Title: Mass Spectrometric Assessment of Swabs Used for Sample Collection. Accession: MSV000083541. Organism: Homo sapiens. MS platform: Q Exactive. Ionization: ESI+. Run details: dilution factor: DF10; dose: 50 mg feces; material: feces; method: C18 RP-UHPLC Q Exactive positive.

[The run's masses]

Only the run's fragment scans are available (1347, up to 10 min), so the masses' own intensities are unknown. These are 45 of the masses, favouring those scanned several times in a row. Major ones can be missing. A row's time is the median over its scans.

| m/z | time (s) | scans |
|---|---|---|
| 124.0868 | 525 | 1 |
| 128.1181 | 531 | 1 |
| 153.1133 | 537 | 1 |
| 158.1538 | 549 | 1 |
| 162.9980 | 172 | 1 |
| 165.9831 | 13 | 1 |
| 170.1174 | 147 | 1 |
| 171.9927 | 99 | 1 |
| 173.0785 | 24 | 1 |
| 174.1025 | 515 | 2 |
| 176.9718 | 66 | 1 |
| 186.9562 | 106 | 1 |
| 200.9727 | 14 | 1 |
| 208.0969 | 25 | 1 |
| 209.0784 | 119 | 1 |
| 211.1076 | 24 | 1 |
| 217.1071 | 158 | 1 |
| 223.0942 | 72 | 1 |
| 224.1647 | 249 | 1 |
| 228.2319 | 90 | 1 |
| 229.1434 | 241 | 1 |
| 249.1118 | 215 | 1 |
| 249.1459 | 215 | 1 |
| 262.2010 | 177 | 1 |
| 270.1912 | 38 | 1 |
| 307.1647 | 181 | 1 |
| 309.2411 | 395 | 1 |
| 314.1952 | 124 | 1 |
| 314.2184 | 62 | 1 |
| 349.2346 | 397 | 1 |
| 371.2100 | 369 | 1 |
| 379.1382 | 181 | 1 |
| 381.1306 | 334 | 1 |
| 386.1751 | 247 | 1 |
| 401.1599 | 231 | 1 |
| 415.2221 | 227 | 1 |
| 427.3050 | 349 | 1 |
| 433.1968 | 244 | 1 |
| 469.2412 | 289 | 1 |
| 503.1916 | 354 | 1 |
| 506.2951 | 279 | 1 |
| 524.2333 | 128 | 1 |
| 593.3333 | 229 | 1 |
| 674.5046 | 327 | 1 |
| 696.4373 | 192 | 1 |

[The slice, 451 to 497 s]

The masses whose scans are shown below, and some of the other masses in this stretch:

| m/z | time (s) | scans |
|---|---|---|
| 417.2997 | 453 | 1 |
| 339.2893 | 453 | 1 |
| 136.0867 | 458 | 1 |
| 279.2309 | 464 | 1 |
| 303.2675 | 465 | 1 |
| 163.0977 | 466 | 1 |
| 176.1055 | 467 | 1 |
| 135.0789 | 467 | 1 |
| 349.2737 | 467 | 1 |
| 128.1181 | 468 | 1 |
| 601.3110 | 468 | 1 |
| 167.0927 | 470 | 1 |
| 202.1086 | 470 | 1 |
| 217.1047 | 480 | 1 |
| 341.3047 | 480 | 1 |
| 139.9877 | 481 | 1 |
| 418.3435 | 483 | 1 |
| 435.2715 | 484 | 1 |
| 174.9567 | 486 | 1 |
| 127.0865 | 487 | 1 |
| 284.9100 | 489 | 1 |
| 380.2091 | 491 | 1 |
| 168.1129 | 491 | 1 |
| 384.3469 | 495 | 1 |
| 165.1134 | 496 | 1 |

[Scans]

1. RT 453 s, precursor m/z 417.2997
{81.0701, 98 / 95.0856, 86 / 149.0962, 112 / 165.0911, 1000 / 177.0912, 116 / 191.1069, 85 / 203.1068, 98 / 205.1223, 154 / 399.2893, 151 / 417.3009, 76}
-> Ion formula C26H41O4+; adduct and structure open.
Peaks:
  417.3009: C26H41O4+ precursor
  399.2893: C26H39O3+ loss of H2O
  205.1223: C13H17O2+
  203.1068: C13H15O2+
  191.1069: C12H15O2+
  177.0912: C11H13O2+
  165.0911: C10H13O2+
  149.0962: C10H13O+
  95.0856: C7H11+
  81.0701: C6H9+

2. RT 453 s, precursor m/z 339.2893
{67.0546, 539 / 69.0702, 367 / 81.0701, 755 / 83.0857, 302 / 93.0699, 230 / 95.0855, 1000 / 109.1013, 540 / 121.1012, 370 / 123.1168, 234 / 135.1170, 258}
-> C21H39O3+; most likely C21H40O4 as [M+H-H2O]+. No structure assigned. Class: Glycerolipids.
Peaks:
  135.1170: C10H15+
  123.1168: C9H15+
  121.1012: C9H13+
  109.1013: C8H13+
  95.0855: C7H11+
  93.0699: C7H9+
  83.0857: C6H11+
  81.0701: C6H9+
  69.0702: C5H9+
  67.0546: C5H7+

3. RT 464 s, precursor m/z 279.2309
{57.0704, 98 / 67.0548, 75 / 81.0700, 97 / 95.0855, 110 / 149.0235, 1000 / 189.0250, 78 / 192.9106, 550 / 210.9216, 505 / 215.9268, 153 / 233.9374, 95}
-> Ion formula probably C18H31O2+. A better scan would help confirm this. Much of the strong signal is not assigned to this ion.

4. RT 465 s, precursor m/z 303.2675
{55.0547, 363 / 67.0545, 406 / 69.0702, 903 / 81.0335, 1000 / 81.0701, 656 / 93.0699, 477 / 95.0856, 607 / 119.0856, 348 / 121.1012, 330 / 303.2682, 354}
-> Ion formula C21H35O+; adduct and structure open.
Possible structures for C21H34O [M+H]+ (probability):
  11% 2-[(8Z,11Z)-heptadeca-8,11-dienyl]furan, CCCCCC=CCC=CCCCCCCCc1ccco1
  89% none of these
Peaks:
  303.2682: C21H35O+ precursor
  121.1012: C9H13+ loss of C12H22O
  119.0856: C9H11+ loss of C12H24O
  95.0856: C7H11+
  93.0699: C7H9+
  81.0701: C6H9+
  81.0335: C5H5O+
  69.0702: C5H9+
  67.0545: C5H7+
  55.0547: C4H7+

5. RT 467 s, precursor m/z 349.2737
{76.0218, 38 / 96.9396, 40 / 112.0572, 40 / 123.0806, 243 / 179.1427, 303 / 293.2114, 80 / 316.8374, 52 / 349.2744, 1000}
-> Ion formula C22H37O3+; adduct and structure open.
Possible structures for C22H36O3 [M+H]+ (probability):
  13% CCCC=Cc1oc(CCCCCCCCCCC(=O)O)c(C)c1C
  87% none of these
Peaks:
  349.2744: C22H37O3+ precursor
  293.2114: C18H29O3+ loss of C4H8
  179.1427: C12H19O+ loss of C10H18O2
  123.0806: C8H11O+

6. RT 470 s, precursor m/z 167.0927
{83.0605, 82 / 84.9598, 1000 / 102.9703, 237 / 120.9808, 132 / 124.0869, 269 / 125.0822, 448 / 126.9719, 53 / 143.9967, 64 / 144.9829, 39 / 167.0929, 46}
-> Ion formula probably C7H11N4O+. Much of the strong signal is not assigned to this ion.

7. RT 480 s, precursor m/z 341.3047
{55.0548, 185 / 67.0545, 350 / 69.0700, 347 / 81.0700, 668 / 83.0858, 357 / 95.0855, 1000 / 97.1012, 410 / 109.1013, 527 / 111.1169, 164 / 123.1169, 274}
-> Ion formula C21H41O3+; adduct and structure open.
Peaks:
  123.1169: C9H15+
  111.1169: C8H15+
  109.1013: C8H13+
  97.1012: C7H13+
  95.0855: C7H11+
  83.0858: C6H11+
  81.0700: C6H9+
  69.0700: C5H9+
  67.0545: C5H7+
  55.0548: C4H7+

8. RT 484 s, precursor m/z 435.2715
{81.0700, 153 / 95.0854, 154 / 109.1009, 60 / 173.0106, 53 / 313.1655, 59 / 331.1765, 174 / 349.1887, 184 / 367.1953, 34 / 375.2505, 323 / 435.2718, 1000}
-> C23H40NaO6+; most likely C23H40O6 as [M+Na]+. No structure assigned.
Possible structures for C23H40O6 [M+Na]+ (probability):
  28% 2,4-diacetyloxyheptadec-16-enyl acetate, C=CCCCCCCCCCCCC(CC(COC(C)=O)OC(C)=O)OC(C)=O
  72% none of these
Peaks:
  435.2718: C23H40NaO6+ precursor
  375.2505: C21H36NaO4+ loss of C2H4O2
  313.1655: C16H25O6+ loss of C7H15Na
  109.1009: C8H13+
  95.0854: C7H11+
  81.0700: C6H9+

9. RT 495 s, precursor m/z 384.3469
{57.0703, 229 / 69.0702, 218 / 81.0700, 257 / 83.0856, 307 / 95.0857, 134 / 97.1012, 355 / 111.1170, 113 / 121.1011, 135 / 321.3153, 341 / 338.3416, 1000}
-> C23H46NO3+; most likely C23H45NO3 as [M+H]+. No structure assigned.
Possible structures for C23H45NO3 [M+H]+ (probability):
  14% 23-amino-23-oxotricosanoic acid, NC(=O)CCCCCCCCCCCCCCCCCCCCCC(=O)O
  86% none of these
Peaks:
  338.3416: C22H44NO+ loss of CH2O2
  321.3153: C22H41O+ loss of CH5NO2
  121.1011: C9H13+
  111.1170: C8H15+
  97.1012: C7H13+
  95.0857: C7H11+
  83.0856: C6H11+
  81.0700: C6H9+
  69.0702: C5H9+
  57.0703: C4H9+

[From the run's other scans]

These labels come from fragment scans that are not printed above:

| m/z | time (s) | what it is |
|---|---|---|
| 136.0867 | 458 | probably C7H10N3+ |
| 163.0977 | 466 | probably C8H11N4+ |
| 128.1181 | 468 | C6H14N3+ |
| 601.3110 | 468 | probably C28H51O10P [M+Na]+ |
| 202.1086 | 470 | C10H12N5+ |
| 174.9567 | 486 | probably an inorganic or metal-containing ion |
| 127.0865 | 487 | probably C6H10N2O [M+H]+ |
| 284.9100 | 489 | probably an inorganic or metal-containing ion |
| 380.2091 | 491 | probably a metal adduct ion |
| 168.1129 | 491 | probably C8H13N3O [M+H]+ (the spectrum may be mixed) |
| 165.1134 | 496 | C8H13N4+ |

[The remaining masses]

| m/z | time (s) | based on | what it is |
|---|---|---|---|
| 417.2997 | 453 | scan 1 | C26H41O4+ |
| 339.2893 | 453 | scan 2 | probably C21H40O4 [M+H-H2O]+ |
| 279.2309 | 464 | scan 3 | tentatively C18H31O2+ (the spectrum may be mixed) |
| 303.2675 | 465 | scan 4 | C21H35O+ |
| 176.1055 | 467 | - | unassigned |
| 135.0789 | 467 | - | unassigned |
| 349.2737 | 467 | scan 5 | C22H37O3+ |
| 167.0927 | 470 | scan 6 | tentatively C7H11N4O+ (the spectrum may be mixed) |
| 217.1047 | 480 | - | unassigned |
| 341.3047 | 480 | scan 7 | C21H41O3+ |
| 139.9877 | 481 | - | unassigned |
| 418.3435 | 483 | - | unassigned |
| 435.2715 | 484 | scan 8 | probably C23H40O6 [M+Na]+ |
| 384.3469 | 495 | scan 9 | probably C23H45NO3 [M+H]+ |